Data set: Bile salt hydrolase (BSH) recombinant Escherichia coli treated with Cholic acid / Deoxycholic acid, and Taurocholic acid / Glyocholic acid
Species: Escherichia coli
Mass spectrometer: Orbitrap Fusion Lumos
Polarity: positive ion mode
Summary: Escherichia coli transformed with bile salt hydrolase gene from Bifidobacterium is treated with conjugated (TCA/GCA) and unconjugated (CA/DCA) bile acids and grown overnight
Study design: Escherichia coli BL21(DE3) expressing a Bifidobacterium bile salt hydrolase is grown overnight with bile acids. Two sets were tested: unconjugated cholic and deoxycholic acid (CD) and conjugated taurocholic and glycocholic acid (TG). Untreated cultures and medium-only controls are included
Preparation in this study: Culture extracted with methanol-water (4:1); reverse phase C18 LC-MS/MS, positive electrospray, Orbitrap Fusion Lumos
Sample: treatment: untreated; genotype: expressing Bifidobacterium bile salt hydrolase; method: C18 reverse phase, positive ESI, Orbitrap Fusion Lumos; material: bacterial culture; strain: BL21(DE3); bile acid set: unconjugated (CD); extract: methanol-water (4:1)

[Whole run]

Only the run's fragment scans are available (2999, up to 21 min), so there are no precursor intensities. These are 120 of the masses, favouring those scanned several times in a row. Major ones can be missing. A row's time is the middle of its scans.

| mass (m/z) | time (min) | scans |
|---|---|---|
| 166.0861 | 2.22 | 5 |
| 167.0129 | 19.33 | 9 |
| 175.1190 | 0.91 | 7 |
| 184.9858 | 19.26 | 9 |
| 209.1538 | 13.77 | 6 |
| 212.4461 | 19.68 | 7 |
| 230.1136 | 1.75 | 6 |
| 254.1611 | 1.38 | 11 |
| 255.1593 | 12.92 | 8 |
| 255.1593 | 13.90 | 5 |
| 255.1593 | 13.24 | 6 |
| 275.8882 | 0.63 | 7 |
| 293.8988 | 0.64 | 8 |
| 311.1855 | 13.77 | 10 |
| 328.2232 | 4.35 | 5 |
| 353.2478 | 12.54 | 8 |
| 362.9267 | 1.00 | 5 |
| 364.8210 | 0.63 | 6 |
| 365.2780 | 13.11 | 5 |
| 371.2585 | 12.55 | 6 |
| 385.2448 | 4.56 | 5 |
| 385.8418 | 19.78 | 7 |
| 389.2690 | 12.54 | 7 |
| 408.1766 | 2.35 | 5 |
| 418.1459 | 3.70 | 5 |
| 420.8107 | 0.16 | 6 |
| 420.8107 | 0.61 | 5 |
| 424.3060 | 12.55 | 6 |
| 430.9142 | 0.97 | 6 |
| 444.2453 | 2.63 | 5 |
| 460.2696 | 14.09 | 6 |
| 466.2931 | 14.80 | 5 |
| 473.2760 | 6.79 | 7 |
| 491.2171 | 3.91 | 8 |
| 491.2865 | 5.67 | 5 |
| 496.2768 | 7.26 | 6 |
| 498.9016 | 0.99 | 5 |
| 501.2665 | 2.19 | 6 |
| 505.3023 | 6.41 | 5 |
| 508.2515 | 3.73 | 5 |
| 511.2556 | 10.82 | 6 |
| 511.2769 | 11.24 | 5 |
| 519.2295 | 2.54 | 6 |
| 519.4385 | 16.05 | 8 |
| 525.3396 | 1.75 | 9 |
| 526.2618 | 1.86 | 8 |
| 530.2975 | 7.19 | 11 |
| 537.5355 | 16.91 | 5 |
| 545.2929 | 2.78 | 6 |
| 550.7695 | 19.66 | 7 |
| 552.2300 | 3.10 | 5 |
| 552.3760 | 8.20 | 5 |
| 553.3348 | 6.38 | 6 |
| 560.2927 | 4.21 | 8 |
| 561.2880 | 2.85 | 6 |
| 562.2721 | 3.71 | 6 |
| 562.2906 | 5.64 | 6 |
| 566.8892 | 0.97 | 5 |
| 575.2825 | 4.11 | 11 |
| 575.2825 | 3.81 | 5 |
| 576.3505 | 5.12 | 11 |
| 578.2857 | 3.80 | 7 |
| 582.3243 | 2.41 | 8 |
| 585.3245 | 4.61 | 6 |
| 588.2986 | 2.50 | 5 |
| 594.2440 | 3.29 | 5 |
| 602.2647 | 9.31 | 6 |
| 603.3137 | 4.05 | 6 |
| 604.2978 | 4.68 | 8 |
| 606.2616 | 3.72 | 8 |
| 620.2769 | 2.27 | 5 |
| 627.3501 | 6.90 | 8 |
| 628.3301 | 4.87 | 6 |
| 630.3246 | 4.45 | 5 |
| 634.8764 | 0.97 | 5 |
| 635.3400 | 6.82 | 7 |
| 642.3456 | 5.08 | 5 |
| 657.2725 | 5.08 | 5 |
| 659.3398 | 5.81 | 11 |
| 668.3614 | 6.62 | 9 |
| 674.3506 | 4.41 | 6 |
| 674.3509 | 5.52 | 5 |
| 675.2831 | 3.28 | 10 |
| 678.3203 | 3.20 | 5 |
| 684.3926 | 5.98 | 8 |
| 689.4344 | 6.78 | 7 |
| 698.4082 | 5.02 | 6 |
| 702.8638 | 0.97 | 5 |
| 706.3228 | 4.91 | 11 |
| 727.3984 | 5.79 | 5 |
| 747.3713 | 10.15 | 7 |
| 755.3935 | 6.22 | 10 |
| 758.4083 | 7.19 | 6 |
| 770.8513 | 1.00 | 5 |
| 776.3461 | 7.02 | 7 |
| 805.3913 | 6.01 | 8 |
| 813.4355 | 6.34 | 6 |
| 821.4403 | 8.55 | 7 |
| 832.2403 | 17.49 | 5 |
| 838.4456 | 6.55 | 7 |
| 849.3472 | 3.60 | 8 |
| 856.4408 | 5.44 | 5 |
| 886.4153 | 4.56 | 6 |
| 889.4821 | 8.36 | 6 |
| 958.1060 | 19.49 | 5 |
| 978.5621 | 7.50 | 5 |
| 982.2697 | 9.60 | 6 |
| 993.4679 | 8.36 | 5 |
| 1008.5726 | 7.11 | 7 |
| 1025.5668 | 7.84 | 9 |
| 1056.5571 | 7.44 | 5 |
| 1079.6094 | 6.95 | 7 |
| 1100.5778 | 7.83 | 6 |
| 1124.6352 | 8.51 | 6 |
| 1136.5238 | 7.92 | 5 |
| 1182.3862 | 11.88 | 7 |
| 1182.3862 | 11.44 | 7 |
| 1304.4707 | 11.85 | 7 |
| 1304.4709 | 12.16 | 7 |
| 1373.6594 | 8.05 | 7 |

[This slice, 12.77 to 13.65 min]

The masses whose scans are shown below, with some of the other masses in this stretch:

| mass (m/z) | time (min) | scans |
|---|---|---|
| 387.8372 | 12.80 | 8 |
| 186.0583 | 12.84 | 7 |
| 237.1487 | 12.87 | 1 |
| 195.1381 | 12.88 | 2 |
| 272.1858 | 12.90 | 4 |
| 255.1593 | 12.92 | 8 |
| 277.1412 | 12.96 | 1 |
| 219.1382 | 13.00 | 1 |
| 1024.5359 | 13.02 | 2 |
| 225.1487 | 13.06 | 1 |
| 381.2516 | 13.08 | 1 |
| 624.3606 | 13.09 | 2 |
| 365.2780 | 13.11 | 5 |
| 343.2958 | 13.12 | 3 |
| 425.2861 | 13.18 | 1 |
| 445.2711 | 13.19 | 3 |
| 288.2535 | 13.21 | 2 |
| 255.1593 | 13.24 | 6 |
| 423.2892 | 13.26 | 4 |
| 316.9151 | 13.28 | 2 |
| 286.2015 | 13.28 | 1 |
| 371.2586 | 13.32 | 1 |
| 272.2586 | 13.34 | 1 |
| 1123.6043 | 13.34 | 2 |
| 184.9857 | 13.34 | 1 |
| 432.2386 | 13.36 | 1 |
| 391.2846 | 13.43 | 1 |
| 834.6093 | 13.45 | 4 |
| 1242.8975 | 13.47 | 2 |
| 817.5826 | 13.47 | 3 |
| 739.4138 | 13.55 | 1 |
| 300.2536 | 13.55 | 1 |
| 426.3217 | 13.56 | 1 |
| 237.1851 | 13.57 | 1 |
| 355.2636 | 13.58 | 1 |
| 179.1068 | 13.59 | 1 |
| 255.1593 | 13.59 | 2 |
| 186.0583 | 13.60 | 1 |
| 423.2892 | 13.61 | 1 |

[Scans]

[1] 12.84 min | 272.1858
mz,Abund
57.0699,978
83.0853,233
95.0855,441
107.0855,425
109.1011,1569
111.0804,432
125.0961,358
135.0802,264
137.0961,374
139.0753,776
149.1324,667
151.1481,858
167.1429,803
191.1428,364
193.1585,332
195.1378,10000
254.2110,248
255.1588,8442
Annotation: Composition C14H26NO4+; not identified further.
Fragment ions:
- 57.0699 C4H9+
- 95.0855 C7H11+
- 107.0855 C8H11+
- 109.1011 C8H13+
- 111.0804 C7H11O+
- 139.0753 C8H11O2+
- 149.1324 C11H17+
- 151.1481 C11H19+
- 167.1429 C11H19O+
- 195.1378 C12H19O2+ loss of C2H7NO2
- 255.1588 C14H23O4+ loss of NH3

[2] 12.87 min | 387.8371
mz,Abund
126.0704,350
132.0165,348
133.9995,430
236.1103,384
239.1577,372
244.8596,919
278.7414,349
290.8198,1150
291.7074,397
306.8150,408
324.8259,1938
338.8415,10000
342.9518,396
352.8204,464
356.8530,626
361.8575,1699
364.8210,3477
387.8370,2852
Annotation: Reads as inorganic or metal-containing ion.

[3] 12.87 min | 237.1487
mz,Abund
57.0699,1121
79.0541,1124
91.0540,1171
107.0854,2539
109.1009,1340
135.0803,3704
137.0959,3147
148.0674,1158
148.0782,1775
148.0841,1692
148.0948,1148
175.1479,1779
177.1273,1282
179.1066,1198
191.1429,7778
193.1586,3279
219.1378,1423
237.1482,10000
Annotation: Composition C14H21O3+; not identified further.
Fragment ions:
- 57.0699 C4H9+
- 79.0541 C6H7+
- 91.0540 C7H7+
- 107.0854 C8H11+
- 109.1009 C8H13+
- 135.0803 C9H11O+
- 137.0959 C9H13O+
- 175.1479 C13H19+ loss of CH2O3
- 177.1273 C12H17O+ loss of C2H4O2
- 179.1066 C11H15O2+ loss of C3H6O
- 191.1429 C13H19O+ loss of CH2O2
- 193.1586 C13H21O+ loss of CO2
- 219.1378 C14H19O2+ loss of H2O
- 237.1482 precursor

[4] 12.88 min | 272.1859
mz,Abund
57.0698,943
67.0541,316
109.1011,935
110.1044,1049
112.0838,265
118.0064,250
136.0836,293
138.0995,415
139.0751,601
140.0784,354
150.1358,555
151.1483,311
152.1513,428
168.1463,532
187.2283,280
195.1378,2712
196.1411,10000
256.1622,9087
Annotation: Composition C14H26NO4+; not identified further. This scan alone may not settle the call. Much of the strong signal is not assigned to this ion.

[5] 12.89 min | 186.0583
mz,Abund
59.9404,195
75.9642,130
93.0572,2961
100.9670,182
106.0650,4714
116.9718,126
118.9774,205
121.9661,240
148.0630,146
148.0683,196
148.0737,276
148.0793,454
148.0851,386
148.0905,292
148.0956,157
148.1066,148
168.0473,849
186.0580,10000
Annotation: Likely formula C8H11NO2S ([M+H]+, ion C8H12NO2S+). This scan alone may not settle the call.
Fragment ions:
- 93.0572 C6H7N+•
- 106.0650 C7H8N+ loss of CH4O2S
- 168.0473 C8H10NOS+ loss of H2O
- 186.0580 precursor

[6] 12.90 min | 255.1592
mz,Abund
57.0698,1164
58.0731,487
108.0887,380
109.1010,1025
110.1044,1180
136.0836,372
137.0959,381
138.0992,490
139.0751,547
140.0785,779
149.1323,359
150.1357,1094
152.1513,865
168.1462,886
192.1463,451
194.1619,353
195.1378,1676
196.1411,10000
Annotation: Ion formula probably C14H23O4+. Much of the strong signal is not assigned to this ion.

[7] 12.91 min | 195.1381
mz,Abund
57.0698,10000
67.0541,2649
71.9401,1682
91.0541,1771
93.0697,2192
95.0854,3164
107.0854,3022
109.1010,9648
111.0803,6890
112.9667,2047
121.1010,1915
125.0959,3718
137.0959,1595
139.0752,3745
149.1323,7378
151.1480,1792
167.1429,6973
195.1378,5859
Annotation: Composition C12H19O2+; not identified further.
Fragment ions:
- 57.0698 C4H9+
- 67.0541 C5H7+
- 91.0541 C7H7+
- 93.0697 C7H9+
- 95.0854 C7H11+
- 107.0854 C8H11+ loss of C4H8O2
- 109.1010 C8H13+ loss of C4H6O2
- 111.0803 C7H11O+ loss of C5H8O
- 121.1010 C9H13+ loss of C3H6O2
- 125.0959 C8H13O+ loss of C4H6O
- 137.0959 C9H13O+ loss of C3H6O
- 139.0752 C8H11O2+ loss of C4H8
- 149.1323 C11H17+ loss of CH2O2
- 151.1480 C11H19+ loss of CO2
- 167.1429 C11H19O+ loss of CO
- 195.1378 precursor

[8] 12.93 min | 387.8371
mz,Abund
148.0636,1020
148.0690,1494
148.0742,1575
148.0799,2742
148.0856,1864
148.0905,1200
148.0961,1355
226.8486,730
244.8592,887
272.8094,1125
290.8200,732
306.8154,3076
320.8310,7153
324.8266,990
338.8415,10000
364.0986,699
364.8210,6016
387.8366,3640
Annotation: Reads as inorganic or metal-containing ion.

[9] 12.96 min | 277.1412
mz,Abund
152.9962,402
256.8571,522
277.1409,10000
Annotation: Composition C14H22NaO4+; not identified further. This ion alone may not settle the call.

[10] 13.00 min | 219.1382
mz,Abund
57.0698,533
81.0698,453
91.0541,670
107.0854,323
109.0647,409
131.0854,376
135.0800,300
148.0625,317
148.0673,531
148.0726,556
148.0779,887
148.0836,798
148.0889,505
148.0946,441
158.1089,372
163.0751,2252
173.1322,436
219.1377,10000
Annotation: Composition C14H19O2+; not identified further.
Fragment ions:
- 57.0698 C4H9+
- 81.0698 C6H9+
- 91.0541 C7H7+
- 107.0854 C8H11+
- 109.0647 C7H9O+
- 131.0854 C10H11+ loss of C4H8O2
- 135.0800 C9H11O+ loss of C5H8O
- 158.1089 C12H14+•
- 163.0751 C10H11O2+ loss of C4H8
- 173.1322 C13H17+ loss of CH2O2
- 219.1377 precursor

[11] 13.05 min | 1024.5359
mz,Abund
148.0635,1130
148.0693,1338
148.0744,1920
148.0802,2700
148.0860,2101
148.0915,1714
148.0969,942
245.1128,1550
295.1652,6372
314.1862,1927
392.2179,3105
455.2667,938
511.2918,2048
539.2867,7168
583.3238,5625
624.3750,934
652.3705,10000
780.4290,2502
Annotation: Not annotated.

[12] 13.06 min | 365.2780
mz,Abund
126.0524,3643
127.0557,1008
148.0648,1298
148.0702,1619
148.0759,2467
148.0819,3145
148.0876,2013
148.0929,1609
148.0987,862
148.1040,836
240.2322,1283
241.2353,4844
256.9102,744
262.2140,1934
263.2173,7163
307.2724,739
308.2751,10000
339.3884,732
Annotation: Composition C19H38N2NaO3+; not identified further. This scan alone may not settle the call. Much of the strong signal is not assigned to this ion.

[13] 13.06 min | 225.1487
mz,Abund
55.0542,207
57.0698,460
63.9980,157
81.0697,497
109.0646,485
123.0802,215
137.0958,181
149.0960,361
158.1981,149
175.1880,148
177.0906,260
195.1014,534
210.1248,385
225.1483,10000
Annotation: Likely formula C13H20O3 ([M+H]+, ion C13H21O3+). Class: Pyrans.
Fragment ions:
- 55.0542 C4H7+
- 57.0698 C4H9+
- 81.0697 C6H9+
- 109.0646 C7H9O+
- 123.0802 C8H11O+
- 137.0958 C9H13O+ loss of C4H8O2
- 149.0960 C10H13O+ loss of C3H8O2
- 177.0906 C11H13O2+
- 195.1014 C11H15O3+ loss of C2H6
- 210.1248 C12H18O3+•
- 225.1483 precursor
Structure candidates for C13H20O3 [M+H]+, most likely first:
- 6-butan-2-yl-4-hydroxy-3-(2-methylpropyl)pyran-2-one, CCC(C)c1cc(O)c(CC(C)C)c(=O)o1, p=0.25
- other, p=0.75

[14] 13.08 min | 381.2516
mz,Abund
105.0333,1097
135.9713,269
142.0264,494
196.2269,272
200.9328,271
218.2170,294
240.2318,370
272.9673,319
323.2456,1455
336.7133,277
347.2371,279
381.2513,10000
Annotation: Likely Lauramidopropyl betaine, CCCCCCCCCCCC(=O)NCCC[N+](C)(C)CC(=O)[O-] or a close isomer (C19H38N2O3, [M+K]+). This ion alone may not settle the call.
Fragment ions:
- 105.0333 C7H5O+
- 142.0264 C4H9KNO2+
- 240.2318 C15H30NO+
- 323.2456 C17H36KN2O+ loss of C2H2O2
- 381.2513 precursor

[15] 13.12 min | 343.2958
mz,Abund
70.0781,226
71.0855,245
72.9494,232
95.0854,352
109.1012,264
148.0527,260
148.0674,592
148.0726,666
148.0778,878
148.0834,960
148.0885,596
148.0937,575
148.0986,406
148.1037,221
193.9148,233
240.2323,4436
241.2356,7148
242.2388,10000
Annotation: Appears at about the same time as scan 14, and together they fit one molecule, C19H38N2O3, as [M+K]+ there and [M+H]+ here. So this ion is probably C19H39N2O3+.

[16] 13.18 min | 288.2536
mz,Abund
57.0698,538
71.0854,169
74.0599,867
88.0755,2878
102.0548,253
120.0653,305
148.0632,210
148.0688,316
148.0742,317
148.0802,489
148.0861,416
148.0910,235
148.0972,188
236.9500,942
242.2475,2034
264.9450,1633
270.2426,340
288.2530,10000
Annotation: Likely CCCCCCCCCCCCCNC(CO)C(=O)O or a close isomer (C16H33NO3, [M+H]+). Class: Carboxylic acids and derivatives.
Fragment ions:
- 57.0698 C4H9+
- 71.0854 C5H11+
- 74.0599 C3H8NO+
- 88.0755 C4H10NO+
- 102.0548 C4H8NO2+
- 120.0653 C4H10NO3+
- 242.2475 C15H32NO+ loss of CH2O2
- 270.2426 C16H32NO2+ loss of H2O
- 288.2530 precursor

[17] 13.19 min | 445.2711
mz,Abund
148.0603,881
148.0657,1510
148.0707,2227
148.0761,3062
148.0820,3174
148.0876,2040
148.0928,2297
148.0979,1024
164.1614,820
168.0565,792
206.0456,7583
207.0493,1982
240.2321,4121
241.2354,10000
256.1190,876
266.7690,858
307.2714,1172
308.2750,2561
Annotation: Composition C20H42N2NaO5S+; not identified further. This scan alone may not settle the call.

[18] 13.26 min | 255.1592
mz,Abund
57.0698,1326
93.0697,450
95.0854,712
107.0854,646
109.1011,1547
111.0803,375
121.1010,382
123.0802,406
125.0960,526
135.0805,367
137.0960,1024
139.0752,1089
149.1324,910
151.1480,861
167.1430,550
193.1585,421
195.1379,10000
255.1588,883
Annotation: Composition C14H23O4+; not identified further.
Fragment ions:
- 57.0698 C4H9+
- 93.0697 C7H9+
- 95.0854 C7H11+
- 107.0854 C8H11+
- 109.1011 C8H13+
- 123.0802 C8H11O+
- 125.0960 C8H13O+
- 137.0960 C9H13O+
- 139.0752 C8H11O2+
- 149.1324 C11H17+
- 151.1480 C11H19+
- 167.1430 C11H19O+ loss of C3H4O3
- 193.1585 C13H21O+ loss of CH2O3
- 195.1379 C12H19O2+ loss of C2H4O2
- 255.1588 precursor

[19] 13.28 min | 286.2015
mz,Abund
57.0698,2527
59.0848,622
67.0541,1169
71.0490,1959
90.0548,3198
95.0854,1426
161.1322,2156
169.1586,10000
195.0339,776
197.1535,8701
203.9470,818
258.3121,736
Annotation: Composition C15H28NO4+; not identified further.
Fragment ions:
- 57.0698 C4H9+
- 59.0848 C4H11+
- 67.0541 C5H7+
- 71.0490 C4H7O+
- 90.0548 C3H8NO2+
- 95.0854 C7H11+
- 161.1322 C12H17+
- 169.1586 C11H21O+
- 197.1535 C12H21O2+ loss of C3H7NO2

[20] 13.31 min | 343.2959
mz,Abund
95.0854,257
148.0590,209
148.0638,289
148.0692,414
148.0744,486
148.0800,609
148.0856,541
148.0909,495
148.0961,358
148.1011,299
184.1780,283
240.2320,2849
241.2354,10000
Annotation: This mass peaks at the same time as that of scan 14, and the two masses fit one molecule, C19H38N2O3, as [M+K]+ there and [M+H]+ here. So this ion is probably C19H39N2O3+.

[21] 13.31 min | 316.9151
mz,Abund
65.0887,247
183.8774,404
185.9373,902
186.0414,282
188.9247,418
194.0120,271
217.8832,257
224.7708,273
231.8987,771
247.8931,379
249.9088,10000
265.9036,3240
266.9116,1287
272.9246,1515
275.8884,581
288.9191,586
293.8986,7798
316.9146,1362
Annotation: Reads as inorganic or metal-containing ion.

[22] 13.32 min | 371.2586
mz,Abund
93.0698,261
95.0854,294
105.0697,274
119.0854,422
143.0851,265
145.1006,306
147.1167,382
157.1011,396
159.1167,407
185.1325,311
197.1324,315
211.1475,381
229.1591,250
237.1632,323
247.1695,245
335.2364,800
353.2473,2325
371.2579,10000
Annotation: Composition C24H35O3+; not identified further. Class: Steroids and steroid derivatives.
Fragment ions:
- 93.0698 C7H9+
- 95.0854 C7H11+
- 105.0697 C8H9+
- 119.0854 C9H11+
- 143.0851 C11H11+
- 145.1006 C11H13+
- 147.1167 C11H15+
- 157.1011 C12H13+
- 159.1167 C12H15+
- 185.1325 C14H17+
- 197.1324 C15H17+
- 211.1475 C16H19+
- 229.1591 C16H21O+
- 237.1632 C18H21+
- 247.1695 C16H23O2+
- 335.2364 C24H31O+ loss of 2 H2O
- 353.2473 C24H33O2+ loss of H2O
- 371.2579 precursor

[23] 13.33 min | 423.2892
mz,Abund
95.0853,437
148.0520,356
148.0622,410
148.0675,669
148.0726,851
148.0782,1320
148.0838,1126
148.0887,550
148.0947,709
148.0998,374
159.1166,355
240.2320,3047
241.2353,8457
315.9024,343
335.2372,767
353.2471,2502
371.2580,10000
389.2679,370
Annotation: Composition C20H43N2O5S+; not identified further. This scan alone may not settle the call.

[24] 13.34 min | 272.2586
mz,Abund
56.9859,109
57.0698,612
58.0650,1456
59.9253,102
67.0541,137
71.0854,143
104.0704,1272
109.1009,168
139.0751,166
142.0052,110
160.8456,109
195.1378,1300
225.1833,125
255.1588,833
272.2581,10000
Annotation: Composition C16H34NO2+; not identified further. Class: Carboxylic acids and derivatives.
Fragment ions:
- 57.0698 C4H9+
- 58.0650 C3H8N+
- 67.0541 C5H7+
- 71.0854 C5H11+
- 104.0704 C4H10NO2+
- 109.1009 C8H13+
- 272.2581 precursor

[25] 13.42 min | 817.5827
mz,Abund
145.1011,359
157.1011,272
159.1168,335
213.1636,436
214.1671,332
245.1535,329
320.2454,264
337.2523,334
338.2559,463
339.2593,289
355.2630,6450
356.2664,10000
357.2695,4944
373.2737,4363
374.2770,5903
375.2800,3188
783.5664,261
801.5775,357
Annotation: Composition C48H81O10+; not identified further. This scan alone may not settle the call. Much of the strong signal is not assigned to this ion.

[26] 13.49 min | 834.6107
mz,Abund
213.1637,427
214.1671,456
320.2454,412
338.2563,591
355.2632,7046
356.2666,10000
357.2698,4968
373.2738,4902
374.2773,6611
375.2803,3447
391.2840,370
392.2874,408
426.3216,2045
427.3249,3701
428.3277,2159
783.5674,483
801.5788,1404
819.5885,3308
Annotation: Ion formula probably C48H84NO10+.

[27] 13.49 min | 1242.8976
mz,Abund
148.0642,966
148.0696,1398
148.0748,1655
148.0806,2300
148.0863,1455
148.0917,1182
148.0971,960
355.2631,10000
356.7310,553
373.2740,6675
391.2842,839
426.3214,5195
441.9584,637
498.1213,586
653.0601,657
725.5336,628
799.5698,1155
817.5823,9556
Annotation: No annotation.

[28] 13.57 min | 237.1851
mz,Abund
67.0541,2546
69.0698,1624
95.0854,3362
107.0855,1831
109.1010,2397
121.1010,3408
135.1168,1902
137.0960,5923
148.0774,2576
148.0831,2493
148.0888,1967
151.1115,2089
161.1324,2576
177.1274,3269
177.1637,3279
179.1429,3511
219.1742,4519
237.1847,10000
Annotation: Composition C15H25O2+; not identified further. Class: Prenol lipids.
Fragment ions:
- 67.0541 C5H7+
- 69.0698 C5H9+
- 95.0854 C7H11+
- 107.0855 C8H11+
- 109.1010 C8H13+
- 121.1010 C9H13+
- 135.1168 C10H15+
- 137.0960 C9H13O+
- 151.1115 C10H15O+ loss of C5H10O
- 161.1324 C12H17+ loss of C3H8O2
- 177.1274 C12H17O+ loss of C3H8O
- 177.1637 C13H21+ loss of C2H4O2
- 179.1429 C12H19O+ loss of C3H6O
- 219.1742 C15H23O+ loss of H2O
- 237.1847 precursor

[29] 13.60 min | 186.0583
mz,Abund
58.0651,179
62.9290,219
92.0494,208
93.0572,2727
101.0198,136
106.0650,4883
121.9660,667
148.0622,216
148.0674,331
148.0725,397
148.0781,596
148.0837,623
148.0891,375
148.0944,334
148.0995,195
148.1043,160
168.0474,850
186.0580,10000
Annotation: Ion formula probably C8H12NO2S+. The call may need more than this one scan.
Fragment ions:
- 92.0494 C6H6N+ loss of C2H6O2S
- 93.0572 C6H7N+•
- 106.0650 C7H8N+ loss of CH4O2S
- 168.0474 C8H10NOS+ loss of H2O
- 186.0580 precursor

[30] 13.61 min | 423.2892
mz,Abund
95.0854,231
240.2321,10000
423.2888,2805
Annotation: Likely CCCCCCCCCCCC(=O)NCCC[N+](C)(C)CC(O)CS(=O)(=O)[O-] or a close isomer (C20H42N2O5S, [M+H]+). Class: Fatty Acyls.
Fragment ions:
- 240.2321 C15H30NO+
- 423.2888 precursor

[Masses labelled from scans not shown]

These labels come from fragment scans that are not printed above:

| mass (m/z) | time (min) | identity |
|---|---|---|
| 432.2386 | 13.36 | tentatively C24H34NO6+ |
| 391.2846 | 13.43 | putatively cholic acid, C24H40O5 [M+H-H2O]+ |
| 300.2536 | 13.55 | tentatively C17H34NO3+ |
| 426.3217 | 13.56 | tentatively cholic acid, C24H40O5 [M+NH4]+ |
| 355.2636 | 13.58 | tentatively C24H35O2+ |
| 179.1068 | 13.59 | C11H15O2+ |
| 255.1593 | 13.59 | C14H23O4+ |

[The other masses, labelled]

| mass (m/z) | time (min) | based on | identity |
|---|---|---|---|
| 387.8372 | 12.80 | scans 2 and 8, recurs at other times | probably an inorganic or metal-containing ion (perhaps background, or a peak's tail) |
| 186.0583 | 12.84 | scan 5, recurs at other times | probably C8H11NO2S [M+H]+ (perhaps background, or a peak's tail) |
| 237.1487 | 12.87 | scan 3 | C14H21O3+ |
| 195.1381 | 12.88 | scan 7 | C12H19O2+ |
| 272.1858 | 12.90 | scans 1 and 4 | C14H26NO4+ |
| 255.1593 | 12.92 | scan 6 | tentatively C14H23O4+ (the spectrum may be mixed) |
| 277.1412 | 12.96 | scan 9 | probably C14H22NaO4+ |
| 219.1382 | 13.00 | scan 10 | C14H19O2+ |
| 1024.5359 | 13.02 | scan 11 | unlabelled |
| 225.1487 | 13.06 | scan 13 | probably C13H20O3 [M+H]+ |
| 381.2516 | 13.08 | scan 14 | likely Lauramidopropyl betaine or an isomer, C19H38N2O3 [M+K]+, usually a lab contaminant |
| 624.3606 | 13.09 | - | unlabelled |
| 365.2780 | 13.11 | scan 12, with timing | probably [M+Na]+ of the molecule that gives 381.2516 (likely Lauramidopropyl betaine or an isomer), usually a lab contaminant |
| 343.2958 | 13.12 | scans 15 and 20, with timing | probably [M+H]+ of the molecule that gives 381.2516 (likely Lauramidopropyl betaine or an isomer), usually a lab contaminant |
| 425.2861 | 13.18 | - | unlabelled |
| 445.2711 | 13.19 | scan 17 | probably C20H42N2NaO5S+ |
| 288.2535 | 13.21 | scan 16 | likely CCCCCCCCCCCCCNC(CO)C(=O)O or an isomer, C16H33NO3 [M+H]+ |
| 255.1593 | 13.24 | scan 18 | C14H23O4+ |
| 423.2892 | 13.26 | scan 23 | probably C20H43N2O5S+ |
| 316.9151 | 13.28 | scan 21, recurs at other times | probably an inorganic or metal-containing ion (perhaps background, or a peak's tail) |
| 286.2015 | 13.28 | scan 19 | C15H28NO4+ |
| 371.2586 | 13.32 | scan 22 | C24H35O3+ |
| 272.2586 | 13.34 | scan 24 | C16H34NO2+ |
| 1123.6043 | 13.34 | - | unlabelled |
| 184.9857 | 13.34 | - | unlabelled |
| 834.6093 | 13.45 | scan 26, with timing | probably [2M+NH4]+ of the molecule that gives 391.2846 (putatively cholic acid) |
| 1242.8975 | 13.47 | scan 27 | unlabelled |
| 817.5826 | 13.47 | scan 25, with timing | probably [2M+H]+ of the molecule that gives 391.2846 (putatively cholic acid) |
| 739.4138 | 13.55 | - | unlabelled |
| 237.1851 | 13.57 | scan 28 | C15H25O2+ |
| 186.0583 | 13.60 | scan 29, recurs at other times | tentatively C8H12NO2S+ (perhaps background, or a peak's tail) |
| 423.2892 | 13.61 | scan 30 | likely CCCCCCCCCCCC(=O)NCCC[N+](C)(C)CC(O)CS(=O)(=O)[O-] or an isomer, C20H42N2O5S [M+H]+, usually a lab contaminant |

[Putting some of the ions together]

- At 13.08 min, 3 masses probably come from one molecule, likely Lauramidopropyl betaine or an isomer (C19H38N2O3), usually a lab contaminant: 381.2516 [M+K]+, 343.2958 [M+H]+ and 365.2780 [M+Na]+.
- At 13.43 min, 3 masses probably come from one molecule, putatively cholic acid (C24H40O5): 391.2846 [M+H-H2O]+, 817.5826 [2M+H]+ and 834.6093 [2M+NH4]+.